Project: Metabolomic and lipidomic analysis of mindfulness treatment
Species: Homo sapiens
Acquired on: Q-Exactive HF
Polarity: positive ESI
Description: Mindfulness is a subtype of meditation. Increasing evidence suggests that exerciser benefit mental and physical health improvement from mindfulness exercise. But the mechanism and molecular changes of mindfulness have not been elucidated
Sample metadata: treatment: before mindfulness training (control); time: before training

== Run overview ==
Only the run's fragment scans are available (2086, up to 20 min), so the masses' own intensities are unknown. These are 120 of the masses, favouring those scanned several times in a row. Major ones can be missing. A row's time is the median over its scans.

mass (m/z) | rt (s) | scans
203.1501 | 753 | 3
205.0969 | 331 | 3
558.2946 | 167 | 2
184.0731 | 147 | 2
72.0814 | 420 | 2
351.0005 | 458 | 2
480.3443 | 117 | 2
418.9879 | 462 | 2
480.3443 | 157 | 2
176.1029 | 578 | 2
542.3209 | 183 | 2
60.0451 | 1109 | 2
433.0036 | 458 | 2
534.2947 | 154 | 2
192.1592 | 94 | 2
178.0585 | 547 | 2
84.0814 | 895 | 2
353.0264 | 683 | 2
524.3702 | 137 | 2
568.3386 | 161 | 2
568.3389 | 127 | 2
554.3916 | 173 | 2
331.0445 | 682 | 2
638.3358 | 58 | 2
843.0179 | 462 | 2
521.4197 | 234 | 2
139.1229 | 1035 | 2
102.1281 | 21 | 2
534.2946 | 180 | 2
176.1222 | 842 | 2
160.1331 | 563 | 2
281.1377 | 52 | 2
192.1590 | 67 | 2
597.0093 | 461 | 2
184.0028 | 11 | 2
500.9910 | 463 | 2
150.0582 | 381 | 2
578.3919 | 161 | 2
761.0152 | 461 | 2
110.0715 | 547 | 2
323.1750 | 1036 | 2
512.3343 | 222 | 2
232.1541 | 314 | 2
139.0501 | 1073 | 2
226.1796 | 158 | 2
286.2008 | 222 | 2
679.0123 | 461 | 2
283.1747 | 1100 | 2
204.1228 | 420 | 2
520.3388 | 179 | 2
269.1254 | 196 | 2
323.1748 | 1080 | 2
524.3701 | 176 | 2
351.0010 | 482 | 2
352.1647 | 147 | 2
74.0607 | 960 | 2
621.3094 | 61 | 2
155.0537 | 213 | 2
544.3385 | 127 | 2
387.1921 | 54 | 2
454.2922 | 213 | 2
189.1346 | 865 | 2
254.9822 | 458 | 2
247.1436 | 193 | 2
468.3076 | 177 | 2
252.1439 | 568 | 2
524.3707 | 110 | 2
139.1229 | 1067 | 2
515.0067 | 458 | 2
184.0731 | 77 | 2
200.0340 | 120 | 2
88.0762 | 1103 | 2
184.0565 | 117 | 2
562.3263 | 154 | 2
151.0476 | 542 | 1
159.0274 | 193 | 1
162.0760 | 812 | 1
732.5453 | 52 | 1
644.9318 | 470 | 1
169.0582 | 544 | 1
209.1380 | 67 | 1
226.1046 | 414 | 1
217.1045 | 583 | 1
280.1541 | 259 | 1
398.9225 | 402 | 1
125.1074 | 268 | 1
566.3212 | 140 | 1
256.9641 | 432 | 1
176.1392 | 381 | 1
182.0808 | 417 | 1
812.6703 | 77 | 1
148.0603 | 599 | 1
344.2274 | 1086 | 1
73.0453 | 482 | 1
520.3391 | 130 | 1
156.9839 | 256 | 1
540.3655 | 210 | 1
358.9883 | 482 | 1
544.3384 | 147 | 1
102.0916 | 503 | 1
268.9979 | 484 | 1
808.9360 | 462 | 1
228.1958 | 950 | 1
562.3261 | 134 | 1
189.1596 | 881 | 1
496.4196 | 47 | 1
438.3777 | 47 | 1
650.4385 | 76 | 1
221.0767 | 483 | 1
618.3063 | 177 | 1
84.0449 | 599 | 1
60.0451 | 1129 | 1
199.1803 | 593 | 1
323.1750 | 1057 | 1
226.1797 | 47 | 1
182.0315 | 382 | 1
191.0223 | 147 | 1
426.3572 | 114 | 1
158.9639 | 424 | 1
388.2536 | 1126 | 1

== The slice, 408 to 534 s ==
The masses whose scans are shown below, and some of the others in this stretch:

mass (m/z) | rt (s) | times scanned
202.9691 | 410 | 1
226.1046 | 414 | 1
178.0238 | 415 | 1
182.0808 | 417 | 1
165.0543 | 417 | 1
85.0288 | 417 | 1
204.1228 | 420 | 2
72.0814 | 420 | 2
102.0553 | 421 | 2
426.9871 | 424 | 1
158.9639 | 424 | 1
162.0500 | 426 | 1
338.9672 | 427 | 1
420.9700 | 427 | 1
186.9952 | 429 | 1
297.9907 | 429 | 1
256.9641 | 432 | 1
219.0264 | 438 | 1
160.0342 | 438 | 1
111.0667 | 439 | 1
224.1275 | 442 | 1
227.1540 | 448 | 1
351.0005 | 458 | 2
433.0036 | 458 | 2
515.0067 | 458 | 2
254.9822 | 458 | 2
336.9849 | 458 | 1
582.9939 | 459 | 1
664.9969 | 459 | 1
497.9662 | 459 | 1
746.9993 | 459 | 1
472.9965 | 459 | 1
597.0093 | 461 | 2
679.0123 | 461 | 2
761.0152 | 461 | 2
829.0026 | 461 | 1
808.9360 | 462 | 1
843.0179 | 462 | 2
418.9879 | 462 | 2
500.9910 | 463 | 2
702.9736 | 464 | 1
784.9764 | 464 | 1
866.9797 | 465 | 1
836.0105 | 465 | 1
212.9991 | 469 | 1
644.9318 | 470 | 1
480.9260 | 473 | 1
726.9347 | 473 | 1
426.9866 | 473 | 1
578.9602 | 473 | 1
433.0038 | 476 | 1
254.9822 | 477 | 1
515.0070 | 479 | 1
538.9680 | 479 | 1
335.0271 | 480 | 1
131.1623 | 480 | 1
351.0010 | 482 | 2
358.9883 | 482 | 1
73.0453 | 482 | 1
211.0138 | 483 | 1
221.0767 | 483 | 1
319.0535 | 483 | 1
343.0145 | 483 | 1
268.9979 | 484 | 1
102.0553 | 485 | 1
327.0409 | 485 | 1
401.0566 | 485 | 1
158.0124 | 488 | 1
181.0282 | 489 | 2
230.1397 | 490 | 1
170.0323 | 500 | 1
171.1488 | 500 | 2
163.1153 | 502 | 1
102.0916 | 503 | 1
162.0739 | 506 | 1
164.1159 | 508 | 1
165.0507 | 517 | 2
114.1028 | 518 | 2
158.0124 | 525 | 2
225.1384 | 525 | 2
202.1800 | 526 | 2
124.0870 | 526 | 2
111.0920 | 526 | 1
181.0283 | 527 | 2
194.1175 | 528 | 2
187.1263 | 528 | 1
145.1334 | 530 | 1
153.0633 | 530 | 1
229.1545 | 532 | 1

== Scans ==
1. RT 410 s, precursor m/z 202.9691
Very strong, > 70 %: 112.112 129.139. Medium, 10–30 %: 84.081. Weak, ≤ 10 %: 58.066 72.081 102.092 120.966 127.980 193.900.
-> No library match. Formula: undetermined.

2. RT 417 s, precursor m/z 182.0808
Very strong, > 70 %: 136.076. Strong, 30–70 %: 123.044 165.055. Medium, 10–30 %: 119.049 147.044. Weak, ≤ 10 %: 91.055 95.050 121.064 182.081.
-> Level 2: Tyrosine | C9H11NO3 | [M+H]+ | c1cc(O)ccc1CC(N)C(=O)O.
Assigned peaks: 91.055 = C7H7+; 95.050 = C6H7O+; 119.049 = C8H7O+; 121.064 = C8H9O+; 123.044 = C7H7O2+; 136.076 = C8H10NO+; 147.044 = C9H7O2+; 165.055 = C9H9O3+; 182.081 = C9H12NO3+ precursor

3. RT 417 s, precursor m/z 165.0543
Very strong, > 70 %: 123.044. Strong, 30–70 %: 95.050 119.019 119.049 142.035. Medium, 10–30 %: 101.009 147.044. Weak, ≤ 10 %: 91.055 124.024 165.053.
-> Appears at about the same time as scan 2, and together they fit one molecule, C9H11NO3, as [M+H]+ there and [M+H-NH3]+ here. The ion is then C9H9O3+.
Assigned peaks: 91.055 = C7H7+; 95.050 = C6H7O+; 119.049 = C8H7O+; 123.044 = C7H7O2+; 147.044 = C9H7O2+

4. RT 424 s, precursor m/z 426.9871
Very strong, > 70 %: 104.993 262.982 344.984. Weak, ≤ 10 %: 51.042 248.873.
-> Likely inorganic or metal-containing ion. (p = 0.80)

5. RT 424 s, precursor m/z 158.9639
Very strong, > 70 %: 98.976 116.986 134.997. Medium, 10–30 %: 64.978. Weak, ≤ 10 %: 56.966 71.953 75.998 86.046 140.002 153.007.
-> Likely salt cluster ion. (p = 0.80)

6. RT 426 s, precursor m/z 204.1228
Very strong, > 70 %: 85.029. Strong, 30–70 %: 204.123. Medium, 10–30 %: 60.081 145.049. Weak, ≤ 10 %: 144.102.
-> Ion formula C9H18NO4+; adduct and structure open. (p = 1.00).
Assigned peaks: 60.081 = C3H10N+; 85.029 = C4H5O2+; 145.049 = C6H9O4+; 204.123 = C9H18NO4+ precursor

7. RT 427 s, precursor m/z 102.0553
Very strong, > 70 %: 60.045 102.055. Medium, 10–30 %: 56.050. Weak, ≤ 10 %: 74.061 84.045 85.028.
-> Ion formula C4H8NO2+; adduct and structure open. (p = 0.92).
Assigned peaks: 56.050 = C3H6N+; 60.045 = C2H6NO+; 74.061 = C3H8NO+; 84.045 = C4H6NO+; 85.028 = C4H5O2+; 102.055 = C4H8NO2+ precursor

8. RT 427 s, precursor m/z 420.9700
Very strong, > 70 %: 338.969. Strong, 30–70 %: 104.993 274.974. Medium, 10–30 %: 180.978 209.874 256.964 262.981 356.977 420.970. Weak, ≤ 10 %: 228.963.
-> Likely inorganic or metal-containing ion. (p = 0.80)

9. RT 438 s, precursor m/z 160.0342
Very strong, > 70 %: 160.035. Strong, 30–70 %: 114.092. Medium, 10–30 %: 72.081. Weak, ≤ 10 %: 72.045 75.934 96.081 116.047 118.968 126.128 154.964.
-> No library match. Formula: undetermined.

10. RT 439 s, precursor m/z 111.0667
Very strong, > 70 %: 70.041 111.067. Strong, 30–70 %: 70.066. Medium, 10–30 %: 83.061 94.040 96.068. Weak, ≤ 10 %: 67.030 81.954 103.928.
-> Ion formula C4H7N4+; adduct and structure open. (p = 0.99).
Assigned peaks: 67.030 = C3H3N2+; 94.040 = C4H4N3+; 111.067 = C4H7N4+ precursor

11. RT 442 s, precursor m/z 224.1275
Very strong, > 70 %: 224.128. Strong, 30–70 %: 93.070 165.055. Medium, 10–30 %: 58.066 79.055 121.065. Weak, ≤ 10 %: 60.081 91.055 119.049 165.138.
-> Ion formula C12H18NO3+; adduct and structure open. (p = 1.00).
Structure candidates for C12H18NO3 [M]+, most likely first: tyrosine betaine, C[N+](C)(C)C(Cc1ccc(O)cc1)C(=O)O: 0.10; C[N+](C)(C)CC(OC(=O)O)c1ccccc1 (in silico): 0.05; not listed: 0.85
Assigned peaks: 58.066 = C3H8N+; 60.081 = C3H10N+; 79.055 = C6H7+; 91.055 = C7H7+; 93.070 = C7H9+; 119.049 = C8H7O+; 121.065 = C8H9O+; 165.055 = C9H9O3+; 224.128 = C12H18NO3+ precursor

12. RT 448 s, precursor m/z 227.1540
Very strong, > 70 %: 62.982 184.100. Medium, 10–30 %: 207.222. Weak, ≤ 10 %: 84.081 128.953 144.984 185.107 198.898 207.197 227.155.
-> Tentatively N-Isopropyl-N-phenyl-p-phenylenediamine, CC(C)Nc1ccc(Nc2ccccc2)cc1 (C15H18N2, [M+H]+). (p = 0.62). Likely class: Organonitrogen compounds.
Structure candidates for C15H18N2 [M+H]+, most likely first: N-Isopropyl-N-phenyl-p-phenylenediamine, CC(C)Nc1ccc(Nc2ccccc2)cc1: 0.62; not listed: 0.38
Assigned peaks: 184.100 = C12H12N2+•; 185.107 = C12H13N2+; 227.155 = C15H19N2+ precursor

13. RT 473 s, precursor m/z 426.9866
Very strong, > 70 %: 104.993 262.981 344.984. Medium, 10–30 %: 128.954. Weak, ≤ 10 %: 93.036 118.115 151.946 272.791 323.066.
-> Likely inorganic or metal-containing ion. (p = 0.80)

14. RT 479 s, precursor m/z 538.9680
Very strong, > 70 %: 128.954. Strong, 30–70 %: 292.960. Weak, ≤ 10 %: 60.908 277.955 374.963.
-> Likely inorganic or metal-containing ion. (p = 0.80)

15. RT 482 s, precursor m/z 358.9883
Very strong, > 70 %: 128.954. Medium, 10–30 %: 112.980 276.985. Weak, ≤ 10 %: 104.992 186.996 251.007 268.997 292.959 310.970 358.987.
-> Likely inorganic or metal-containing ion. (p = 0.65)

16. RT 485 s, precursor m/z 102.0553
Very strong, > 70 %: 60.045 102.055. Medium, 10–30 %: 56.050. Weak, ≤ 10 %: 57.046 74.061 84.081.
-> Ion formula C4H8NO2+; adduct and structure open. (p = 0.92).
Assigned peaks: 56.050 = C3H6N+; 60.045 = C2H6NO+; 74.061 = C3H8NO+; 102.055 = C4H8NO2+ precursor

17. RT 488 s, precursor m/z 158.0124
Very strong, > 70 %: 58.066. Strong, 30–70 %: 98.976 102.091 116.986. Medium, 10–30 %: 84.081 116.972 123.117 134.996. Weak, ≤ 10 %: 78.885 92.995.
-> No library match. Formula: undetermined.

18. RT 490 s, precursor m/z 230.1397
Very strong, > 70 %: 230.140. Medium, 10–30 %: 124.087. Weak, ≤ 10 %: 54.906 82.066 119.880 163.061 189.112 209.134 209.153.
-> Ion formula C12H16N5+; adduct and structure open. A better scan would help confirm this. (p = 0.98).
Assigned peaks: 82.066 = C5H8N+; 124.087 = C6H10N3+; 230.140 = C12H16N5+ precursor

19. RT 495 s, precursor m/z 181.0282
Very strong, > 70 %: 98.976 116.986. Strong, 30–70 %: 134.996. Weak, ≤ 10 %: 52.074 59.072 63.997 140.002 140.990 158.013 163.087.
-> Probably not a sample metabolite as such: calcium adduct ion, CaC6H9N2O2+. (p = 0.89)

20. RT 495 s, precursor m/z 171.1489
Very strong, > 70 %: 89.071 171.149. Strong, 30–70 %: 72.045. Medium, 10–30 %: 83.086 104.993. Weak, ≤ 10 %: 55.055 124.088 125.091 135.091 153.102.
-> Likely formula C9H18N2O ([M+H]+, ion C9H19N2O+). (p = 0.89).
Structure candidates for C9H18N2O [M+H]+, most likely first: 3-Cyclohexyl-1,1-dimethylurea, CN(C)C(=O)NC1CCCCC1: 0.27; not listed: 0.73
Assigned peaks: 55.055 = C4H7+; 72.045 = C3H6NO+; 83.086 = C6H11+; 89.071 = C3H9N2O+; 171.149 = C9H19N2O+ precursor

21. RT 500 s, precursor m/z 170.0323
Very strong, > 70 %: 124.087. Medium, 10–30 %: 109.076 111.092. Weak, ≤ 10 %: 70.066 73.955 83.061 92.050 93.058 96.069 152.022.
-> Best ion formula, uncertain: C4H9KN3O2+. This ion alone may not settle the call. Much of the strong signal is not assigned to this ion.

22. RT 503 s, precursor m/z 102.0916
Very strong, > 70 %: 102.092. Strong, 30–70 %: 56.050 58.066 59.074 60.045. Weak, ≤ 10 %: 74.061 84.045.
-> Ion formula C5H12NO+; adduct and structure open. Possibly formed in the source. (p = 1.00).
Assigned peaks: 56.050 = C3H6N+; 58.066 = C3H8N+; 60.045 = C2H6NO+; 74.061 = C3H8NO+; 102.092 = C5H12NO+ precursor

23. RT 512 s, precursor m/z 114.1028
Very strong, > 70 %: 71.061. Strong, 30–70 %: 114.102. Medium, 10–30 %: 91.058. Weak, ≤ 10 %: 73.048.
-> Best ion formula, uncertain: C5H12N3+. (p = 0.64).
Assigned peaks: 71.061 = C3H7N2+; 114.102 = C5H12N3+ precursor

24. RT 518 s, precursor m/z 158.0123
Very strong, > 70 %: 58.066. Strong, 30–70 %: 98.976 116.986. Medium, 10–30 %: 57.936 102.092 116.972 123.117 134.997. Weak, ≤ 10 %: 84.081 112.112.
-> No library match. Formula: undetermined.

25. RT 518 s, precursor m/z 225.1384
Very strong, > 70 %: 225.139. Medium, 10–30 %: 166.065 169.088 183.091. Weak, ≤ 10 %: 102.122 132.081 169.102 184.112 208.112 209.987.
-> Best ion formula, uncertain: C15H17N2+. The call may need more than this one scan.

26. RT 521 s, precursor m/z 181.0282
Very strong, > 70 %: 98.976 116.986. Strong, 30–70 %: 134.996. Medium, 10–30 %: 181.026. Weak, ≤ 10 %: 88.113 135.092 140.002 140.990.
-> Probably not a sample metabolite as such: calcium adduct ion, CaC6H9N2O2+. (p = 0.89)

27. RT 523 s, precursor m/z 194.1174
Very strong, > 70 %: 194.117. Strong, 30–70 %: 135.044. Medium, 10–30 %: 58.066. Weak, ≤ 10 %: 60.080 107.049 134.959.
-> Tentatively (4-carboxyphenyl)methyl-trimethylazanium, C[N+](C)(C)Cc1ccc(C(=O)O)cc1 (C11H16NO2, [M]+). (p = 0.58).
Structure candidates for C11H16NO2 [M]+, most likely first: (4-carboxyphenyl)methyl-trimethylazanium, C[N+](C)(C)Cc1ccc(C(=O)O)cc1: 0.58; (3-carboxyphenyl)methyl-trimethylazanium, C[N+](C)(C)Cc1cccc(C(=O)O)c1: 0.06; not listed: 0.36
Assigned peaks: 58.066 = C3H8N+; 107.049 = C7H7O+; 135.044 = C8H7O2+; 194.117 = C11H16NO2+ precursor

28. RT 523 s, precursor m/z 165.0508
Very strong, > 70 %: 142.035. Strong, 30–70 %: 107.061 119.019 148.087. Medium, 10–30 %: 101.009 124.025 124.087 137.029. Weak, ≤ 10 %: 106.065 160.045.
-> Probably not a sample metabolite as such: magnesium adduct ion, MgC6H9N2O2+. (p = 0.51)

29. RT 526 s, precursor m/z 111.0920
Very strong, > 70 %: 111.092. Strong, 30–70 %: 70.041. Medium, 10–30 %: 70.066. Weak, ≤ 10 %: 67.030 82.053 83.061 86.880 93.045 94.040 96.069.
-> Best ion formula, uncertain: C6H11N2+.

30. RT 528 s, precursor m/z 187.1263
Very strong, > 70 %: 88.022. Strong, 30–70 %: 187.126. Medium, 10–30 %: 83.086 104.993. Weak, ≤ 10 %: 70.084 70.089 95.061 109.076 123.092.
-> [M+H]+ of C9H18N2S; a weak lead is 3-cyclohexyl-1,1-dimethylthiourea, CN(C)C(=S)NC1CCCCC1 or something close to it. (p = 0.51).
Structure candidates for C9H18N2S [M+H]+, most likely first: 3-cyclohexyl-1,1-dimethylthiourea, CN(C)C(=S)NC1CCCCC1: 0.43; not listed: 0.57
Assigned peaks: 83.086 = C6H11+; 88.022 = C3H6NS+; 95.061 = C5H7N2+; 109.076 = C6H9N2+; 123.092 = C7H11N2+; 187.126 = C9H19N2S+ precursor

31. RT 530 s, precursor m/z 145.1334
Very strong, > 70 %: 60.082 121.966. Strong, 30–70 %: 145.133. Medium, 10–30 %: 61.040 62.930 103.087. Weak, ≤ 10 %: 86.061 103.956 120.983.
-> [M+H]+ of C7H16N2O; a weak lead is 1,3-Dipropan-2-ylurea, CC(C)NC(=O)NC(C)C or something close to it. (p = 0.63).
Structure candidates for C7H16N2O [M+H]+, most likely first: 1,3-Dipropan-2-ylurea, CC(C)NC(=O)NC(C)C: 0.50; not listed: 0.50
Assigned peaks: 60.082 = C3H10N+; 86.061 = C4H8NO+; 103.087 = C4H11N2O+; 145.133 = C7H17N2O+ precursor

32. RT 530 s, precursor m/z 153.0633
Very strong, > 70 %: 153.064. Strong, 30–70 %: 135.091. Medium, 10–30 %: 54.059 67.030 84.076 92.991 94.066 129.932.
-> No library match. Formula: undetermined.

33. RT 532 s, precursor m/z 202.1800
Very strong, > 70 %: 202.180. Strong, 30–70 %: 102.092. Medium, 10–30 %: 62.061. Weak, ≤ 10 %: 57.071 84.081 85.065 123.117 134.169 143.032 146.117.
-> [M+H]+ of C11H23NO2; a weak lead is 4-Hydroxy-1-(2-hydroxyethyl)-2,2,6,6-tetramethylpiperidine, CC1(C)CC(O)CC(C)(C)N1CCO or something close to it. (p = 0.53).
Structure candidates for C11H23NO2 [M+H]+, most likely first: 4-Hydroxy-1-(2-hydroxyethyl)-2,2,6,6-tetramethylpiperidine, CC1(C)CC(O)CC(C)(C)N1CCO: 0.39; 1-(2-hydroxyethyl)-2,2,5,6-tetramethylpiperidin-4-ol, CC1C(O)CC(C)(C)N(CCO)C1C: 0.04; 1-(2-hydroxyethyl)-2,2,5,5-tetramethylpiperidin-4-ol, CC1(C)CN(CCO)C(C)(C)CC1O: 0.04; not listed: 0.53
Assigned peaks: 62.061 = C2H8NO+; 85.065 = C5H9O+; 102.092 = C5H12NO+; 202.180 = C11H24NO2+ precursor

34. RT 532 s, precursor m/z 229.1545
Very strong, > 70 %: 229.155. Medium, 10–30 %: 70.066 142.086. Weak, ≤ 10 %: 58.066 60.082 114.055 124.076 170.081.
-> [M]+ of C11H21N2O3; a weak lead is Tmap, CC(C(=O)N1CCCC1C(=O)[O-])[N+](C)(C)C or something close to it. (p = 0.51).
Structure candidates for C11H20N2O3 [M]+, most likely first: Tmap, CC(C(=O)N1CCCC1C(=O)[O-])[N+](C)(C)C: 0.44; not listed: 0.56
Assigned peaks: 58.066 = C3H8N+; 60.082 = C3H10N+; 70.066 = C4H8N+; 114.055 = C5H8NO2+; 124.076 = C7H10NO+; 142.086 = C7H12NO2+; 229.155 = C11H21N2O3+ precursor

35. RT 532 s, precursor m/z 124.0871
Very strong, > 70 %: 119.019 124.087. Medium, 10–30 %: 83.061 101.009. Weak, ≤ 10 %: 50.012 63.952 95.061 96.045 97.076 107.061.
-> Ion formula C6H10N3+; adduct and structure open. A better scan would help confirm this.

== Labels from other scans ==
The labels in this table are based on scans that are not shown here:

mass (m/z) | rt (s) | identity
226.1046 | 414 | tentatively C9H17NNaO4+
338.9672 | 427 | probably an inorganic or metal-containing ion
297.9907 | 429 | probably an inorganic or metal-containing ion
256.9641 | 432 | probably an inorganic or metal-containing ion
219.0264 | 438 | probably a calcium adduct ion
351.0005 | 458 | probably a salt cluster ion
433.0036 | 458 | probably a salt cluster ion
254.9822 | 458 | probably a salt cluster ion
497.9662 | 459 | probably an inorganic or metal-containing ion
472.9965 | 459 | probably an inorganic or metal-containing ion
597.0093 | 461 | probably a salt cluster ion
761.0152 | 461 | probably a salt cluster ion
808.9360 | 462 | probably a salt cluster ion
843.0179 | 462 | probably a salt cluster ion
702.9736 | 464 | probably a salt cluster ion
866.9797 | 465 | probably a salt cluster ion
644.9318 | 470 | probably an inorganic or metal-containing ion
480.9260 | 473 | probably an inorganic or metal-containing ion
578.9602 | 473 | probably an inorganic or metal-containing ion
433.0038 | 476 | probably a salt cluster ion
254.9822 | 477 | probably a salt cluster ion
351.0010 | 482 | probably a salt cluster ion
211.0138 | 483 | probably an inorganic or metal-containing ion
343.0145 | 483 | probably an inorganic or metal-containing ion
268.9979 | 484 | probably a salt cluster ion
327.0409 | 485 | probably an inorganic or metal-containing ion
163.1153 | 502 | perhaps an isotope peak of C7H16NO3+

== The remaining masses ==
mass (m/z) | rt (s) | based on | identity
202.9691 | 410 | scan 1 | unknown
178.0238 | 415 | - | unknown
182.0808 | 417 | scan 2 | putatively Tyrosine, C9H11NO3 [M+H]+
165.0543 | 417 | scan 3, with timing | probably [M+H-NH3]+ of the molecule that gives 182.0808 (putatively Tyrosine)
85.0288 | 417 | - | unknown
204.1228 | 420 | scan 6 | C9H18NO4+
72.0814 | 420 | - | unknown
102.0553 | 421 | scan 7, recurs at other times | C4H8NO2+ (perhaps background, or a peak's tail)
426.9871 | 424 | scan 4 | probably an inorganic or metal-containing ion
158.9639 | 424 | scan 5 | probably a salt cluster ion
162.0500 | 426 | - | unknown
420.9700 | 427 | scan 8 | probably an inorganic or metal-containing ion
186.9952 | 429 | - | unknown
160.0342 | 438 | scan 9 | unknown
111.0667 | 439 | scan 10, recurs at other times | C4H7N4+ (perhaps background, or a peak's tail)
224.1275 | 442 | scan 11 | C12H18NO3+
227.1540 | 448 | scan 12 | tentatively N-Isopropyl-N-phenyl-p-phenylenediamine, C15H18N2 [M+H]+, usually a lab contaminant
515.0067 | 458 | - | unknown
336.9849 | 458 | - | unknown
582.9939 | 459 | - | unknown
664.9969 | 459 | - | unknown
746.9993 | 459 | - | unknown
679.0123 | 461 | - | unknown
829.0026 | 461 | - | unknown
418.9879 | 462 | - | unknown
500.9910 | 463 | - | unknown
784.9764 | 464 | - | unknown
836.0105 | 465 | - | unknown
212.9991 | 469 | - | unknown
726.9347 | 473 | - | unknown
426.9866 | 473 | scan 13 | probably an inorganic or metal-containing ion
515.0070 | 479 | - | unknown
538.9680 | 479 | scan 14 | probably an inorganic or metal-containing ion
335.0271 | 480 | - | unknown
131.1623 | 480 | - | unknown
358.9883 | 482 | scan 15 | probably an inorganic or metal-containing ion
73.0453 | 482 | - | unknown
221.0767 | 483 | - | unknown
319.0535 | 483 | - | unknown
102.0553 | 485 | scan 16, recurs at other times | C4H8NO2+ (perhaps background, or a peak's tail)
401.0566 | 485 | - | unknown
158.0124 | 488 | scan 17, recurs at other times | unknown (perhaps background, or a peak's tail)
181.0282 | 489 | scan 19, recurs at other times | probably a calcium adduct ion (perhaps background, or a peak's tail)
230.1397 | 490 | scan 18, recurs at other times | probably C12H16N5+ (perhaps background, or a peak's tail)
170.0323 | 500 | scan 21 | tentatively C4H9KN3O2+ (the spectrum may be mixed)
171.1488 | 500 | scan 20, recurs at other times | probably C9H18N2O [M+H]+ (perhaps background, or a peak's tail)
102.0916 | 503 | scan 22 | C5H12NO+
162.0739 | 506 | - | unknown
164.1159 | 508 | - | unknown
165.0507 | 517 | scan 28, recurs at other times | probably a magnesium adduct ion (perhaps background, or a peak's tail)
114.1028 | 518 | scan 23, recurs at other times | tentatively C5H12N3+ (perhaps background, or a peak's tail)
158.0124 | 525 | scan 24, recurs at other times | unknown (perhaps background, or a peak's tail)
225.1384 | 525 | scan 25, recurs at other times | tentatively C15H17N2+ (perhaps background, or a peak's tail)
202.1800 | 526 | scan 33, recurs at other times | tentatively 4-Hydroxy-1-(2-hydroxyethyl)-2,2,6,6-tetramethylpiperidine or an isomer, C11H23NO2 [M+H]+, usually a lab contaminant (perhaps background, or a peak's tail)
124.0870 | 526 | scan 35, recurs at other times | probably C6H10N3+ (perhaps background, or a peak's tail)
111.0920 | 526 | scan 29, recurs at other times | tentatively C6H11N2+ (perhaps background, or a peak's tail)
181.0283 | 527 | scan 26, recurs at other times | probably a calcium adduct ion (perhaps background, or a peak's tail)
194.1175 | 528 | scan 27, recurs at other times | tentatively (4-carboxyphenyl)methyl-trimethylazanium, C11H16NO2 [M]+, usually a lab contaminant (perhaps background, or a peak's tail)
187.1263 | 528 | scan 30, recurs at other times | tentatively 3-cyclohexyl-1,1-dimethylthiourea or an isomer, C9H18N2S [M+H]+ (perhaps background, or a peak's tail)
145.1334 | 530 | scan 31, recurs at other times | tentatively 1,3-Dipropan-2-ylurea or an isomer, C7H16N2O [M+H]+, usually a lab contaminant (perhaps background, or a peak's tail)
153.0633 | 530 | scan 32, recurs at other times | unknown (perhaps background, or a peak's tail)
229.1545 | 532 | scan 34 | tentatively Tmap or an isomer, C11H21N2O3 [M]+

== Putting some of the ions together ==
- At 417 s, 2 masses probably come from one molecule, putatively Tyrosine (C9H11NO3): 182.0808 [M+H]+ and 165.0543 [M+H-NH3]+.